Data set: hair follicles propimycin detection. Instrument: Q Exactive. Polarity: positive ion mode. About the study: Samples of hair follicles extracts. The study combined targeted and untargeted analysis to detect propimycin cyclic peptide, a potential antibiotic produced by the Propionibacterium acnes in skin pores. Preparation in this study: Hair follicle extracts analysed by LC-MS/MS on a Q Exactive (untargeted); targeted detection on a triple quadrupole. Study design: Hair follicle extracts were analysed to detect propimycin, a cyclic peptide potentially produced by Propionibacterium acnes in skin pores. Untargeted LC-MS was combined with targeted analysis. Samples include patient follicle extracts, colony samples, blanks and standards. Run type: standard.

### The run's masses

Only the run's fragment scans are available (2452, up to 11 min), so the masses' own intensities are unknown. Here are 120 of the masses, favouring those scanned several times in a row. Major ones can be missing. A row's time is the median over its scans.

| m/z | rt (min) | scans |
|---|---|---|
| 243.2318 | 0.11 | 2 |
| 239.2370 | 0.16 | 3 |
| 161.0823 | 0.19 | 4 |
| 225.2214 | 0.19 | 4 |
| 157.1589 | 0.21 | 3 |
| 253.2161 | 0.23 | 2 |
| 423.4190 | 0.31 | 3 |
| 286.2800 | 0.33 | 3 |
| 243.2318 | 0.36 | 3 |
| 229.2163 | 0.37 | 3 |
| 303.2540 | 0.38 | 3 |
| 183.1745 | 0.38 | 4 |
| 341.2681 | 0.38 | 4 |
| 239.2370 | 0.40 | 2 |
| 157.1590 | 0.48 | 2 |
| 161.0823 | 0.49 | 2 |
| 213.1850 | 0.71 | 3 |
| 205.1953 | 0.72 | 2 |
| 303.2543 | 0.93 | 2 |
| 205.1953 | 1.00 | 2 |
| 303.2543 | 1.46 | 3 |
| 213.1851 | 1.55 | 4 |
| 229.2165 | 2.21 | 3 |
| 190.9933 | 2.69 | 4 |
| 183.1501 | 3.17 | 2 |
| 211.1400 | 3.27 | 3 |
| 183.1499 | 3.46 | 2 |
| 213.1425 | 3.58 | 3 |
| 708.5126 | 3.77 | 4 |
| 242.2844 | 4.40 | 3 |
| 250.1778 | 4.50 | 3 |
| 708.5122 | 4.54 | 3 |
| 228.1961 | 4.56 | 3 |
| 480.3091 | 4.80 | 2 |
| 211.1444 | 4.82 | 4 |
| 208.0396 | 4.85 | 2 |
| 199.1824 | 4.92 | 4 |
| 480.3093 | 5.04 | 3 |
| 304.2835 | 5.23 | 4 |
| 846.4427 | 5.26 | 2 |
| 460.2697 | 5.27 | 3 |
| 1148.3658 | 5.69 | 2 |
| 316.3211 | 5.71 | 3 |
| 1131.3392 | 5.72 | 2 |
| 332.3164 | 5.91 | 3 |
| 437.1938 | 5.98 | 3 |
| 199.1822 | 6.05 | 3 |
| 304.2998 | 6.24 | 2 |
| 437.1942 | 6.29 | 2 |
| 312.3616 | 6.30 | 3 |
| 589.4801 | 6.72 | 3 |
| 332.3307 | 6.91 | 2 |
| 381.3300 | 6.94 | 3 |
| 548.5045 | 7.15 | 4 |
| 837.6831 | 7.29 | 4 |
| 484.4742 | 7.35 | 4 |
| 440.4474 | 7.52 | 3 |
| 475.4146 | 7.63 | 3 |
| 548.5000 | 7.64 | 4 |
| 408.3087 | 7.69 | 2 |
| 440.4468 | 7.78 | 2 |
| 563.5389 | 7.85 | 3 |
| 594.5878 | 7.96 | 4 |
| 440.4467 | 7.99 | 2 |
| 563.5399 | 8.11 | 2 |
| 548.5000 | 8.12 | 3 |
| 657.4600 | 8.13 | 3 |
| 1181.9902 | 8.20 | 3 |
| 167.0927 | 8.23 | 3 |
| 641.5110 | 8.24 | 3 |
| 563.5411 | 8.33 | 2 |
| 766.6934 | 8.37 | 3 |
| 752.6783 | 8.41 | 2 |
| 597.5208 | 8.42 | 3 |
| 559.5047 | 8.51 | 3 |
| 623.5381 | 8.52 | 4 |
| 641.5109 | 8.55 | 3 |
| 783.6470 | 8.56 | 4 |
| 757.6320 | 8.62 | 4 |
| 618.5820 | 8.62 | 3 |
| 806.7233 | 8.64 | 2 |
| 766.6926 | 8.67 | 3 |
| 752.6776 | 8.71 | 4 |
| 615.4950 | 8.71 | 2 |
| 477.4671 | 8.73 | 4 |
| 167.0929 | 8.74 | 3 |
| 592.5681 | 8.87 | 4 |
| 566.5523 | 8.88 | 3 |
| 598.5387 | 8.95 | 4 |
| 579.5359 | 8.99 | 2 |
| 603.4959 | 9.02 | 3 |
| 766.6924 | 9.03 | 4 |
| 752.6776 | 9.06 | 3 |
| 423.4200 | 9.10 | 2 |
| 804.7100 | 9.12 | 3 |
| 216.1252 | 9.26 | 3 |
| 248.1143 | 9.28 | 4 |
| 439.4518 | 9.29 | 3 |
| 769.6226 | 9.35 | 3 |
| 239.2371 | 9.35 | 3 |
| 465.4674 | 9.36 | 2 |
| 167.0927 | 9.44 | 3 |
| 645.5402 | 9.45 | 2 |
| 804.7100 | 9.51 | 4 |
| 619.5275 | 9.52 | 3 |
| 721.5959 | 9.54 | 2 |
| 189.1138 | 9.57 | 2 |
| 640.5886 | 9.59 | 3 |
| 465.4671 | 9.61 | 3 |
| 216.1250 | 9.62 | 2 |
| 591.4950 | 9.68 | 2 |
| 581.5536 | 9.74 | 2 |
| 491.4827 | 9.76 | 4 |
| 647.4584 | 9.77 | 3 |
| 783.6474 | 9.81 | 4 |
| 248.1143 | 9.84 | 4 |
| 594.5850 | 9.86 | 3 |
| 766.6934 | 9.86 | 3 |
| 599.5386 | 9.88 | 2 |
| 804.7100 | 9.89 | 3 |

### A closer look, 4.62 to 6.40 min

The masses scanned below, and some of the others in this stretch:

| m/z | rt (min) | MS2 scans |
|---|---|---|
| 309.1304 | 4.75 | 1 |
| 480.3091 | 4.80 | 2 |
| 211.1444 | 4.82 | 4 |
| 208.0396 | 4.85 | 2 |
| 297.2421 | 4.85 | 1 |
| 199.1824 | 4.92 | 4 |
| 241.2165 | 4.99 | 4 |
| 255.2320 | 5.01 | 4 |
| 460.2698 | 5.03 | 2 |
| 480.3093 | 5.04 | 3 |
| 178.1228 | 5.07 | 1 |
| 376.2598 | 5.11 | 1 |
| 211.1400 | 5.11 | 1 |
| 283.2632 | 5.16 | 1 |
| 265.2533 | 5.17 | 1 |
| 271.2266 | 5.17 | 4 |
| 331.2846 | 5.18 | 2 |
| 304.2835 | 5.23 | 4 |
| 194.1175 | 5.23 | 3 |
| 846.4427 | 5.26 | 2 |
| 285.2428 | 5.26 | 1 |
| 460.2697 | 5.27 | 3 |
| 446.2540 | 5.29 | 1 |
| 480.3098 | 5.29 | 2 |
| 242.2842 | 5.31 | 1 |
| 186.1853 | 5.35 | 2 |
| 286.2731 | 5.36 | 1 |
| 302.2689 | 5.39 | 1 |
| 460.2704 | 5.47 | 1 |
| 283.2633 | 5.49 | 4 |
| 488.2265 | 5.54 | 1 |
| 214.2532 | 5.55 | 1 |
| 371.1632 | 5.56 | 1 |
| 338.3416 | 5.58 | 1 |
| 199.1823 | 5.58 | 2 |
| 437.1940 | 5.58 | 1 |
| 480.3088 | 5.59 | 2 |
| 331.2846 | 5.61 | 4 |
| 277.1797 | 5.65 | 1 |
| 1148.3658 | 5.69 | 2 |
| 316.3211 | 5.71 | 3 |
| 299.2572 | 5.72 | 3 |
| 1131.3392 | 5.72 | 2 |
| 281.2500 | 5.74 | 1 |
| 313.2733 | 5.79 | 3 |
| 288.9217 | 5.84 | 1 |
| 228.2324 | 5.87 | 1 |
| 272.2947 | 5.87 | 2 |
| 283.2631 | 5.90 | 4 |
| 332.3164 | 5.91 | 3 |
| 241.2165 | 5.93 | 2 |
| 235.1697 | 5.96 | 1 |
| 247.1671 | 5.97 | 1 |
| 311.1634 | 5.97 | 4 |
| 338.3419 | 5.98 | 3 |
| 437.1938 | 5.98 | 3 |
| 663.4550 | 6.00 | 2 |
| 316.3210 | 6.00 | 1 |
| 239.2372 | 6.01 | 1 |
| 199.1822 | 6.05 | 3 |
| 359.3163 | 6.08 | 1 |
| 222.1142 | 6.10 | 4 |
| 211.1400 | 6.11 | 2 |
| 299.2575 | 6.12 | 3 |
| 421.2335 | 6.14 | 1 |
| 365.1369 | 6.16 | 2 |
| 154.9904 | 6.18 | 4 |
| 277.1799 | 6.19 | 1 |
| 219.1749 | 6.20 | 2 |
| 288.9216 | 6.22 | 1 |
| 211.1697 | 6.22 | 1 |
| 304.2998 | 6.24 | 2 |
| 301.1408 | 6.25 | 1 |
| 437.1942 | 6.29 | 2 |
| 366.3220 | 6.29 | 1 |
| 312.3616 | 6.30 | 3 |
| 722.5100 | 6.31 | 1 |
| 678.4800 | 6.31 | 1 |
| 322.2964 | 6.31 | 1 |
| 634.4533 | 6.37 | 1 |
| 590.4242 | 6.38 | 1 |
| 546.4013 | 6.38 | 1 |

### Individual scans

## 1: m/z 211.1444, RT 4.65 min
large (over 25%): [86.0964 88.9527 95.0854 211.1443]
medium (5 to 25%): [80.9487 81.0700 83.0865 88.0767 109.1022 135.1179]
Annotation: Ion formula probably C11H19N2O2+. A better scan would help confirm this. Estimated probability 0.88.
Annotated peaks: 81.0700 C6H9+ (C5H10N2O2 lost) | 83.0865 C6H11+ (C5H8N2O2 lost) | 86.0964 C5H12N+ (C6H7NO2 lost) | 88.0767 C4H10NO+ (C7H9NO lost) | 95.0854 C7H11+ (C4H8N2O2 lost) | 109.1022 C8H13+ (C3H6N2O2 lost) | 211.1443 C11H19N2O2+ (precursor)

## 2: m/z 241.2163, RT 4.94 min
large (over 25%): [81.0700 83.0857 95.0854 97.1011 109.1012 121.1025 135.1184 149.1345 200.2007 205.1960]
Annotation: The ion is C15H29O2+. This ion alone may not settle the call.

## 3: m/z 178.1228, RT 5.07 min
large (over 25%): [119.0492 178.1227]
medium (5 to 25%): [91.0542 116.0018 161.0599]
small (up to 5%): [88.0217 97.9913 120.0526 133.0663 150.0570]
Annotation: The ion is C11H16NO+. Estimated probability 1.00.
Annotated peaks: 91.0542 C7H7+ (C4H9NO lost) | 119.0492 C8H7O+ (C3H9N lost) | 178.1227 C11H16NO+ (precursor)

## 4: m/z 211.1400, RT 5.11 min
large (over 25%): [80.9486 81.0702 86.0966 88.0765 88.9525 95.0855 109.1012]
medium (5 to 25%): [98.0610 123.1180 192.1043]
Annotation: Small ions: 86.0966 C5H12N+.

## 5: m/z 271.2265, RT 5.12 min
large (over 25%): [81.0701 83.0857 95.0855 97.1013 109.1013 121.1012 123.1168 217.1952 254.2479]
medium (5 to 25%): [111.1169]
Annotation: Ion C16H31O3+, likely [M+H]+ of C16H30O3; structure open. Estimated probability 0.90.
Annotated peaks: 81.0701 C6H9+ (C10H22O3 lost) | 83.0857 C6H11+ (C10H20O3 lost) | 95.0855 C7H11+ (C9H20O3 lost) | 97.1013 C7H13+ (C9H18O3 lost) | 109.1013 C8H13+ (C8H18O3 lost) | 111.1169 C8H15+ (C8H16O3 lost) | 217.1952 C16H25+ (3 H2O lost)

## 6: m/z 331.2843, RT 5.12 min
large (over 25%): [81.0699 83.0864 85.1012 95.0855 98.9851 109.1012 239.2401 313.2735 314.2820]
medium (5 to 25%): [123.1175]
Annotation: The ion is C19H39O4+. Estimated probability 1.00.
Annotated peaks: 81.0699 C6H9+ | 83.0864 C6H11+ | 85.1012 C6H13+ | 95.0855 C7H11+ | 109.1012 C8H13+ | 313.2735 C19H37O3+ (H2O lost)

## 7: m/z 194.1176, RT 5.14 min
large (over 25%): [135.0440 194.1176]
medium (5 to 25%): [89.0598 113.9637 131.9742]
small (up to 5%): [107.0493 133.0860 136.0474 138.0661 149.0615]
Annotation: The ion is C11H16NO2+. Estimated probability 0.99.
Annotated peaks: 107.0493 C7H7O+ (C4H9NO lost) | 135.0440 C8H7O2+ (C3H9N lost) | 194.1176 C11H16NO2+ (precursor)

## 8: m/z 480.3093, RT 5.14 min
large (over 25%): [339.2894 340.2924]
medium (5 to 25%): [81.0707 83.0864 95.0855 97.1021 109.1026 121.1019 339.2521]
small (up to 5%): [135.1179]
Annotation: Fragments are those of a lysophosphatidylethanolamine. Mass fits LPE 18:1, C23H46NO7P, as [M+H]+.
Annotated peaks: 81.0707 C6H9+ | 83.0864 C6H11+ | 95.0855 C7H11+ | 97.1021 C7H13+ | 339.2521 C20H35O4+ | 339.2894 C21H39O3+ (C2H8NO4P lost)

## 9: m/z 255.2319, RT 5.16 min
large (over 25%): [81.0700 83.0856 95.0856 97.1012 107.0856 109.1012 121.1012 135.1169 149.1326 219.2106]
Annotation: The ion is C16H31O2+. Estimated probability 1.00. Likely class: Fatty Acyls.
Annotated peaks: 81.0700 C6H9+ (C10H22O2 lost) | 83.0856 C6H11+ (C10H20O2 lost) | 95.0856 C7H11+ (C9H20O2 lost) | 97.1012 C7H13+ (C9H18O2 lost) | 107.0856 C8H11+ | 109.1012 C8H13+ (C8H18O2 lost) | 219.2106 C16H27+ (2 H2O lost)

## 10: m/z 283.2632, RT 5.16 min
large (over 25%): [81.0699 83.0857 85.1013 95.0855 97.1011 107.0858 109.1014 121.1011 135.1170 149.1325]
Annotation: The ion is C18H35O2+. Estimated probability 1.00.
Annotated peaks: 81.0699 C6H9+ | 83.0857 C6H11+ | 85.1013 C6H13+ (C12H22O2 lost) | 95.0855 C7H11+ (C11H24O2 lost) | 97.1011 C7H13+ (C11H22O2 lost) | 107.0858 C8H11+ | 109.1014 C8H13+ (C10H22O2 lost)

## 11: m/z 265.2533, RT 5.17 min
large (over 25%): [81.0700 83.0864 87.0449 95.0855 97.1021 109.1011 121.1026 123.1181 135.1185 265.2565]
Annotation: The ion is C18H33O+. Estimated probability 1.00.
Annotated peaks: 81.0700 C6H9+ (C12H24O lost) | 83.0864 C6H11+ (C12H22O lost) | 95.0855 C7H11+ (C11H22O lost) | 97.1021 C7H13+ (C11H20O lost) | 109.1011 C8H13+ (C10H20O lost)

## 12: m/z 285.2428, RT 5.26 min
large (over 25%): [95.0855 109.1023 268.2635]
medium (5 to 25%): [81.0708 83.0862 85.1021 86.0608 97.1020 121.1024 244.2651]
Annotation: Ion formula probably C17H33O3+.

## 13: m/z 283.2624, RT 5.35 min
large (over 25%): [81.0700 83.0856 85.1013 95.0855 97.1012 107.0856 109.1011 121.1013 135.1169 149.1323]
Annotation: Ion C18H35O2+, likely [M+H]+ of C18H34O2; structure open. Estimated probability 0.86. Likely class: Fatty Acyls.
Annotated peaks: 81.0700 C6H9+ | 83.0856 C6H11+ | 85.1013 C6H13+ (C12H22O2 lost) | 95.0855 C7H11+ (C11H24O2 lost) | 97.1012 C7H13+ (C11H22O2 lost) | 107.0856 C8H11+ | 109.1011 C8H13+ (C10H22O2 lost)

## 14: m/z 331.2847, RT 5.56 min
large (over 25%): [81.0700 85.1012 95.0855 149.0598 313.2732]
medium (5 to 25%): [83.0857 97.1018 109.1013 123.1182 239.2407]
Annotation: The ion is C19H39O4+. Estimated probability 1.00. Likely class: Glycerolipids.
Annotated peaks: 81.0700 C6H9+ | 83.0857 C6H11+ | 85.1012 C6H13+ | 95.0855 C7H11+ | 97.1018 C7H13+ | 109.1013 C8H13+ | 313.2732 C19H37O3+ (H2O lost)

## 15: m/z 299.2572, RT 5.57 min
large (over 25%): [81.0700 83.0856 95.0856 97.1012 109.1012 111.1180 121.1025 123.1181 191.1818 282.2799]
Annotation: Ion formula probably C18H35O3+. Estimated probability 0.78.
Annotated peaks: 81.0700 C6H9+ | 83.0856 C6H11+ | 95.0856 C7H11+ | 97.1012 C7H13+ | 109.1012 C8H13+ (C10H22O3 lost)

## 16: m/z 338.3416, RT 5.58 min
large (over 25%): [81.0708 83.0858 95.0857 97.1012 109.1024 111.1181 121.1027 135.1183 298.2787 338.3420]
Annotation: Ion formula probably C22H44NO+. This spectrum alone may not be enough to confirm it.

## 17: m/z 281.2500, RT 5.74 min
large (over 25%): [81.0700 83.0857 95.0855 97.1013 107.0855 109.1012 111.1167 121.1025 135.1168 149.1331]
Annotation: Small ions: 81.0700 C6H9+.

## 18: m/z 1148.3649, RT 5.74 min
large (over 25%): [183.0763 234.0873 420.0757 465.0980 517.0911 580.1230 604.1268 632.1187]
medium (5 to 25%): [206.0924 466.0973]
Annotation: Ion C51H54N15O15S+, likely [M+H]+ of C51H53N15O15S; structure open. Estimated probability 0.80. Likely class: Carboxylic acids and derivatives.

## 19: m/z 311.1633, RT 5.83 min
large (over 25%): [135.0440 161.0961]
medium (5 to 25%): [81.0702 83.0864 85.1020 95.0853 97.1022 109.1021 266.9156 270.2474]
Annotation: Likely Avobenzone, COc1ccc(C(=O)CC(=O)c2ccc(C(C)(C)C)cc2)cc1 (C20H22O3, [M+H]+). Estimated probability 0.90. Likely class: Linear 1,3-diarylpropanoids. A better scan would help confirm this.
Chance of each structure for C20H22O3 [M+H]+: Avobenzone, COc1ccc(C(=O)CC(=O)c2ccc(C(C)(C)C)cc2)cc1 (90%) | none of these (10%)
Annotated peaks: 81.0702 C6H9+ | 83.0864 C6H11+ | 85.1020 C6H13+ | 95.0853 C7H11+ | 97.1022 C7H13+ | 109.1021 C8H13+ | 135.0440 C8H7O2+ methylenedioxybenzyl or methoxybenzoyl | 161.0961 C11H13O+ from *C(=O)c1ccc(C(C)(C)C)cc1

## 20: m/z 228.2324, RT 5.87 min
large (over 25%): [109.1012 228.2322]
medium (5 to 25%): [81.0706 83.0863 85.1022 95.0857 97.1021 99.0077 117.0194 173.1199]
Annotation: Ion formula probably C14H30NO+. Estimated probability 0.63.
Annotated peaks: 81.0706 C6H9+ | 83.0863 C6H11+ (C8H19NO lost) | 85.1022 C6H13+ (C8H17NO lost) | 95.0857 C7H11+ | 97.1021 C7H13+ (C7H17NO lost) | 109.1012 C8H13+ | 228.2322 C14H30NO+ (precursor)

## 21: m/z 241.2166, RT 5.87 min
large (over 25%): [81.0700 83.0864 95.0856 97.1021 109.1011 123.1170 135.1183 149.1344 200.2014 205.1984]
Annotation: Ion formula probably C15H29O2+. This ion alone may not settle the call. Estimated probability 0.69.
Annotated peaks: 81.0700 C6H9+ (C9H20O2 lost) | 83.0864 C6H11+ (C9H18O2 lost) | 95.0856 C7H11+ (C8H18O2 lost) | 97.1021 C7H13+ (C8H16O2 lost) | 109.1011 C8H13+ (C7H16O2 lost)

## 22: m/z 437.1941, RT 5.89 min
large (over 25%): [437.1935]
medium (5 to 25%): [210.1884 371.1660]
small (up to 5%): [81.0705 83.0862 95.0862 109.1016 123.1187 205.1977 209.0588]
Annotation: Ion formula probably C24H30NaO6+. A better scan would help confirm this.

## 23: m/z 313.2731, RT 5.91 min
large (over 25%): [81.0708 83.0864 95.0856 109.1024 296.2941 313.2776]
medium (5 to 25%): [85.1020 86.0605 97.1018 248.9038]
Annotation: Ion formula probably C19H37O3+. This ion alone may not settle the call.

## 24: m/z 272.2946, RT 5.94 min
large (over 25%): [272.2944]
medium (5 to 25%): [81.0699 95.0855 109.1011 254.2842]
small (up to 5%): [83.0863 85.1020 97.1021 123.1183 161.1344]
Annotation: Ion formula probably C17H38NO+. Estimated probability 0.89.
Annotated peaks: 81.0699 C6H9+ | 83.0863 C6H11+ | 85.1020 C6H13+ (C11H25NO lost) | 95.0855 C7H11+ | 97.1021 C7H13+ | 109.1011 C8H13+ | 254.2842 C17H36N+ (H2O lost) | 272.2944 C17H38NO+ (precursor)

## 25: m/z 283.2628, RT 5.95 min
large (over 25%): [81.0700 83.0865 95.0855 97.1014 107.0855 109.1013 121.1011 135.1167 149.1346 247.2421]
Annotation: The ion is C18H35O2+. A better scan would help confirm this. Estimated probability 0.98.
Annotated peaks: 81.0700 C6H9+ | 83.0865 C6H11+ | 95.0855 C7H11+ (C11H24O2 lost) | 97.1014 C7H13+ (C11H22O2 lost) | 107.0855 C8H11+ | 109.1013 C8H13+ (C10H22O2 lost) | 247.2421 C18H31+ (2 H2O lost)

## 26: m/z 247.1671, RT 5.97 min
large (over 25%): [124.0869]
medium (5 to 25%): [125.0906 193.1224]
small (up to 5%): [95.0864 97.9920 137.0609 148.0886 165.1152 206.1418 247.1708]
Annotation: Ion formula probably C12H19N6+. This spectrum alone may not be enough to confirm it. Estimated probability 0.66.
Annotated peaks: 124.0869 C6H10N3+ (C6H9N3 lost)

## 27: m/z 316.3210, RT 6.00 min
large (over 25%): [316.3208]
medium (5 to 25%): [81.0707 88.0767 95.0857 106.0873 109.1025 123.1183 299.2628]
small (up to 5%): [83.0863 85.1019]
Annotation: Ion formula probably C19H42NO2+. Estimated probability 0.84.
Annotated peaks: 81.0707 C6H9+ | 83.0863 C6H11+ | 85.1019 C6H13+ | 88.0767 C4H10NO+ | 95.0857 C7H11+ | 106.0873 C4H12NO2+ | 316.3208 C19H42NO2+ (precursor)

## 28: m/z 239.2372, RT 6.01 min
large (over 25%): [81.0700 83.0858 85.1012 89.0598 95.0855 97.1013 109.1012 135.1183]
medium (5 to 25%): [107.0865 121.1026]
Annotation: Ion formula probably C16H31O+. This spectrum alone may not be enough to confirm it. Estimated probability 0.67.
Chance of each structure for C16H32O2 [M+H-H2O]+: Palmitic acid, CCCCCCCCCCCCCCCC(=O)O (24%) | 1-hydroxyhexadecan-4-one, CCCCCCCCCCCCC(=O)CCCO (3%) | none of these (73%)
Annotated peaks: 81.0700 C6H9+ (C10H22O lost) | 83.0858 C6H11+ (C10H20O lost) | 85.1012 C6H13+ (C10H18O lost) | 95.0855 C7H11+ (C9H20O lost) | 97.1013 C7H13+ (C9H18O lost) | 107.0865 C8H11+ | 109.1012 C8H13+ (C8H18O lost)

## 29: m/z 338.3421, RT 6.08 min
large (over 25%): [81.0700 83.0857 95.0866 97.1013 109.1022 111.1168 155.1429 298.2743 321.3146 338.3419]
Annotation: Tentatively the lipid FA 22:1 amide (C22H43NO, [M+H]+). Estimated probability 0.51.
Annotated peaks: 81.0700 C6H9+ | 83.0857 C6H11+ | 95.0866 C7H11+ | 97.1013 C7H13+ | 109.1022 C8H13+ | 111.1168 C8H15+ | 155.1429 C10H19O+ (C12H25N lost) | 321.3146 C22H41O+ (NH3 lost) | 338.3419 C22H44NO+ (precursor)

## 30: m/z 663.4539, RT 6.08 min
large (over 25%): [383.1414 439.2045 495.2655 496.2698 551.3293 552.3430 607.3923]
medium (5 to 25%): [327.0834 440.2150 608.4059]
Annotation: Likely Tris(2,4-di-tert-butylphenyl)phosphate, CC(C)(C)c1ccc(OP(=O)(Oc2ccc(C(C)(C)C)cc2C(C)(C)C)Oc2ccc(C(C)(C)C)cc2C(C)(C)C)c(C(C)(C)C)c1 or a close isomer (C42H63O4P, [M+H]+). Estimated probability 0.72. Likely class: Organic phosphoric acids and derivatives.
Chance of each structure for C42H63O4P [M+H]+: Tris(2,4-di-tert-butylphenyl)phosphate, CC(C)(C)c1ccc(OP(=O)(Oc2ccc(C(C)(C)C)cc2C(C)(C)C)Oc2ccc(C(C)(C)C)cc2C(C)(C)C)c(C(C)(C)C)c1 (40%) | none of these (60%)
Annotated peaks: 383.1414 C22H24O4P+ | 439.2045 C26H32O4P+ | 495.2655 C30H40O4P+ (C12H24 lost) | 551.3293 C34H48O4P+ (C8H16 lost) | 607.3923 C38H56O4P+ (C4H8 lost)

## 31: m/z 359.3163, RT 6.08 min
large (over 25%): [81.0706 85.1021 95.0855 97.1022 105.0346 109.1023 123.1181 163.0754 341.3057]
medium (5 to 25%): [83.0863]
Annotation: The ion is C21H43O4+. Estimated probability 1.00. Likely class: Glycerolipids.
Annotated peaks: 81.0706 C6H9+ | 83.0863 C6H11+ | 85.1021 C6H13+ | 95.0855 C7H11+ | 97.1022 C7H13+ | 109.1023 C8H13+ | 341.3057 C21H41O3+ (H2O lost)

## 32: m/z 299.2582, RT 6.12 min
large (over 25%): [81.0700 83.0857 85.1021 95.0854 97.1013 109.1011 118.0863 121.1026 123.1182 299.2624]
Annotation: Ion formula probably C18H35O3+. Estimated probability 0.78.
Annotated peaks: 81.0700 C6H9+ | 83.0857 C6H11+ | 85.1021 C6H13+ | 95.0854 C7H11+ | 97.1013 C7H13+ | 109.1011 C8H13+ (C10H22O3 lost)

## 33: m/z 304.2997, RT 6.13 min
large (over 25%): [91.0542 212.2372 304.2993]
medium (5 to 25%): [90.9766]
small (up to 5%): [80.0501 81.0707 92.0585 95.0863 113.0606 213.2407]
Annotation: Likely Benzododecinium, CCCCCCCCCCCC[N+](C)(C)Cc1ccccc1 or a close isomer (C21H38N, [M]+). Estimated probability 0.89. Likely class: Benzene and substituted derivatives.
Annotated peaks: 80.0501 C5H6N+ | 81.0707 C6H9+ | 91.0542 C7H7+ | 95.0863 C7H11+ | 212.2372 C14H30N+ (C7H8 lost) | 304.2993 C21H38N+ (precursor)

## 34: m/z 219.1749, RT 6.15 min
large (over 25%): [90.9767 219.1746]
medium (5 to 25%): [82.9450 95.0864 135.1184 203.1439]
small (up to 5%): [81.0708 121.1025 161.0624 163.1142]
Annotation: Ion formula probably C15H23O+. A better scan would help confirm this.

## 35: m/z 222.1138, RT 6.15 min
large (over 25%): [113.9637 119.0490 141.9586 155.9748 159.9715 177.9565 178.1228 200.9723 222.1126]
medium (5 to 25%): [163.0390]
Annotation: Ion formula probably C12H16NO3+. This spectrum alone may not be enough to confirm it. Much of the strong signal is not assigned to this ion.

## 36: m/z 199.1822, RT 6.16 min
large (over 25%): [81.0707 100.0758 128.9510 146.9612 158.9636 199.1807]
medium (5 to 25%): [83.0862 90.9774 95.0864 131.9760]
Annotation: Small ions: 100.0758 C5H10NO+, 83.0862 C6H11+, 81.0707 C6H9+.

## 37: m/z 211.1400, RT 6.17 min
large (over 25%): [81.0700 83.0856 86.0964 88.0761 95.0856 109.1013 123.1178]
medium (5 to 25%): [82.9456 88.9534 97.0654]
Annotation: Small ions: 86.0964 C5H12N+, 83.0856 C6H11+.

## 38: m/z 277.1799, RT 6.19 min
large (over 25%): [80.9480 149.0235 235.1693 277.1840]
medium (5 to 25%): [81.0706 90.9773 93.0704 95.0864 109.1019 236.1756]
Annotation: Precursor loses C2H2O to 235.1693. Small ions: 109.1019 C8H13+, 93.0704 C7H9+, 81.0706 C6H9+.

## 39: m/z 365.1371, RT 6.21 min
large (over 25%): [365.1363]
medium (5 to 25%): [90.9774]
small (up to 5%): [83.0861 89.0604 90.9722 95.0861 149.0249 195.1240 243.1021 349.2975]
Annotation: Ion formula probably C20H22NaO5+. A better scan would help confirm this.

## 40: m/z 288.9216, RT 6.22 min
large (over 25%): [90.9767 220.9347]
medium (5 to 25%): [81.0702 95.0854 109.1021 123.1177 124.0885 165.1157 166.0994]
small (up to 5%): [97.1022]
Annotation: Likely inorganic or metal-containing ion. Estimated probability 0.80.

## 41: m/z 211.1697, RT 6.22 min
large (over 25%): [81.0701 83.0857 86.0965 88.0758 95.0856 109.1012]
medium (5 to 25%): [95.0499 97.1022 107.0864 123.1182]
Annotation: Small ions: 109.1012 C8H13+, 107.0864 C8H11+, 95.0856 C7H11+, 95.0499 C6H7O+, 83.0857 C6H11+, 81.0701 C6H9+.

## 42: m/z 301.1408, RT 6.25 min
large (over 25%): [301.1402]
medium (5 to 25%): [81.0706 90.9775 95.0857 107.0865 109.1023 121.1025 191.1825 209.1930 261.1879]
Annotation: Ion formula probably C16H22NaO4+.

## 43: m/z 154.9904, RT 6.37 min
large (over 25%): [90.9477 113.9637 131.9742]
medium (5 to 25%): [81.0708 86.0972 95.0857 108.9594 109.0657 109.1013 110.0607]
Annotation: Reads as iron adduct ion (FeC4H7N2O+). Estimated probability 0.92.

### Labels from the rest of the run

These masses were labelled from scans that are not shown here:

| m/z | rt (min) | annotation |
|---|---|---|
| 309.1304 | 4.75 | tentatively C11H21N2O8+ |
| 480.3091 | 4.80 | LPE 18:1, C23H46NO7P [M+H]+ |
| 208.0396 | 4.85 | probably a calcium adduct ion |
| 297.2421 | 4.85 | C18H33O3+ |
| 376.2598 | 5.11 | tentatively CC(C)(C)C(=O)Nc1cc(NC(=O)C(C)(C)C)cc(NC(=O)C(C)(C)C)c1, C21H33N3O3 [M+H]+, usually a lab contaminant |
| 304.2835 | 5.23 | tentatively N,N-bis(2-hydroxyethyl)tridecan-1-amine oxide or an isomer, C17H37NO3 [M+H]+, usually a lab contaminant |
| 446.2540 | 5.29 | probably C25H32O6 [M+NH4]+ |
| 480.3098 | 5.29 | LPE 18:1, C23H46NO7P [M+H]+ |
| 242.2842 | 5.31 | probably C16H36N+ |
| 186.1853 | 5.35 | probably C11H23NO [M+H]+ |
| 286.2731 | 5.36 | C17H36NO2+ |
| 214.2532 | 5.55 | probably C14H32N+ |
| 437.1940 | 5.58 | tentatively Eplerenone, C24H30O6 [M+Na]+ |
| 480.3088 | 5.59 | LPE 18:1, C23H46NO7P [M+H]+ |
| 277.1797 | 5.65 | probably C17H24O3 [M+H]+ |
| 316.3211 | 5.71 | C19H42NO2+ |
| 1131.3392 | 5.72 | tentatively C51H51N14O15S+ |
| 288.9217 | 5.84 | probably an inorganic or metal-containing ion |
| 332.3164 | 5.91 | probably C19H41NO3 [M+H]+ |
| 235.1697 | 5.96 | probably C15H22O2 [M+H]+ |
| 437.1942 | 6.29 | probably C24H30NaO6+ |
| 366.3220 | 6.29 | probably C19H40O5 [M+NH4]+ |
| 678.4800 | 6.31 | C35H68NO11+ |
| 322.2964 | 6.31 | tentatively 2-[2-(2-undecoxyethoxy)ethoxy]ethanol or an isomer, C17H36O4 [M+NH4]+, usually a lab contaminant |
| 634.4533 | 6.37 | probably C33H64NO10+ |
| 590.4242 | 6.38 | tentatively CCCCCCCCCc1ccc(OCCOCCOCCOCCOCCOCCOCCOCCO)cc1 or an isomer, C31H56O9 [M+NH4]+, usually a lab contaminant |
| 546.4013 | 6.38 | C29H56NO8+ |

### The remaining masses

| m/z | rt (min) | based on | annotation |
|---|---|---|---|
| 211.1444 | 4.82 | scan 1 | tentatively C11H19N2O2+ |
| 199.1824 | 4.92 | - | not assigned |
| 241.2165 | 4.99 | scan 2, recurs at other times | probably C15H29O2+ (perhaps background, or a peak's tail) |
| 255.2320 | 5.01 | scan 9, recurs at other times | C16H31O2+ (perhaps background, or a peak's tail) |
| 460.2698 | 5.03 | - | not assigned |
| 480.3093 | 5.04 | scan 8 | LPE 18:1, C23H46NO7P [M+H]+ |
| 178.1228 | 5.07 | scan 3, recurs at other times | C11H16NO+ (perhaps background, or a peak's tail) |
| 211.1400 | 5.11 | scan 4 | not assigned |
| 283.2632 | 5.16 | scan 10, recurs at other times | C18H35O2+ (perhaps background, or a peak's tail) |
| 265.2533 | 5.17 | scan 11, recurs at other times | C18H33O+ (perhaps background, or a peak's tail) |
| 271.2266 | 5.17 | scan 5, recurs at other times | probably C16H30O3 [M+H]+ (perhaps background, or a peak's tail) |
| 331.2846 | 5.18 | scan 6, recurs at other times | C19H39O4+ (perhaps background, or a peak's tail) |
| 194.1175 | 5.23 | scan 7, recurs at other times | C11H16NO2+ (perhaps background, or a peak's tail) |
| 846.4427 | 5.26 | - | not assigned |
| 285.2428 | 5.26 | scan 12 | tentatively C17H33O3+ |
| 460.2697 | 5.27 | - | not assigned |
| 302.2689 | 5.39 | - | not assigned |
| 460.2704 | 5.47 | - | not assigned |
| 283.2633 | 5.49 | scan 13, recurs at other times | probably C18H34O2 [M+H]+ (perhaps background, or a peak's tail) |
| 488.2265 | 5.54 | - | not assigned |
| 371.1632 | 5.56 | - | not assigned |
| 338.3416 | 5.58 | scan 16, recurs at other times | tentatively C22H44NO+ (perhaps background, or a peak's tail) |
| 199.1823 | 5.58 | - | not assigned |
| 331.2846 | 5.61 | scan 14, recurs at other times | C19H39O4+ (perhaps background, or a peak's tail) |
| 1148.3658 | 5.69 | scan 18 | probably C51H53N15O15S [M+H]+ |
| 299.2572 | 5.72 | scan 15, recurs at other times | tentatively C18H35O3+ (perhaps background, or a peak's tail) |
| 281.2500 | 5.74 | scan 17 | not assigned |
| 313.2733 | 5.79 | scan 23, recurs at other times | tentatively C19H37O3+ (perhaps background, or a peak's tail) |
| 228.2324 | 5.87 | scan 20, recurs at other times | tentatively C14H30NO+ (perhaps background, or a peak's tail) |
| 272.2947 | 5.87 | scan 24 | tentatively C17H38NO+ |
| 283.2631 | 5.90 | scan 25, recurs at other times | probably C18H35O2+ (perhaps background, or a peak's tail) |
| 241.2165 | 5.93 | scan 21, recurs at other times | tentatively C15H29O2+ (perhaps background, or a peak's tail) |
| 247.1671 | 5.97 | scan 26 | tentatively C12H19N6+ |
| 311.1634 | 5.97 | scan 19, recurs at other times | likely Avobenzone, C20H22O3 [M+H]+ (perhaps background, or a peak's tail) |
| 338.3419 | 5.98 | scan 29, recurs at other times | tentatively FA 22:1 amide, C22H43NO [M+H]+, usually a lab contaminant (perhaps background, or a peak's tail) |
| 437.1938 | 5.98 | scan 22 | tentatively C24H30NaO6+ |
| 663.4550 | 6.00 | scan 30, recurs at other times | likely Tris(2,4-di-tert-butylphenyl)phosphate or an isomer, C42H63O4P [M+H]+, usually a lab contaminant (perhaps background, or a peak's tail) |
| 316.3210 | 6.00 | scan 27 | tentatively C19H42NO2+ |
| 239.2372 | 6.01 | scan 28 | tentatively C16H31O+ |
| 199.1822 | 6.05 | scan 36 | not assigned |
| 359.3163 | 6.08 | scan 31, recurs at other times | C21H43O4+ (perhaps background, or a peak's tail) |
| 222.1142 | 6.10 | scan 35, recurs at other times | tentatively C12H16NO3+ (the spectrum may be mixed) (perhaps background, or a peak's tail) |
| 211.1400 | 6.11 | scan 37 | not assigned |
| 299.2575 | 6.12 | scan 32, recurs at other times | tentatively C18H35O3+ (perhaps background, or a peak's tail) |
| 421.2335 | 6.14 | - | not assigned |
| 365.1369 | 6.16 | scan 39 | tentatively C20H22NaO5+ |
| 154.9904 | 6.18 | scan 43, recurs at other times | probably an iron adduct ion (perhaps background, or a peak's tail) |
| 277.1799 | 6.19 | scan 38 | not assigned |
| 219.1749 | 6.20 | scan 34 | tentatively C15H23O+ |
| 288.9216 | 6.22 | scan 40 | probably an inorganic or metal-containing ion |
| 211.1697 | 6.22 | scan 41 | not assigned |
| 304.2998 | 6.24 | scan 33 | likely Benzododecinium or an isomer, C21H38N [M]+, usually a lab contaminant |
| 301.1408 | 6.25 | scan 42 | tentatively C16H22NaO4+ |
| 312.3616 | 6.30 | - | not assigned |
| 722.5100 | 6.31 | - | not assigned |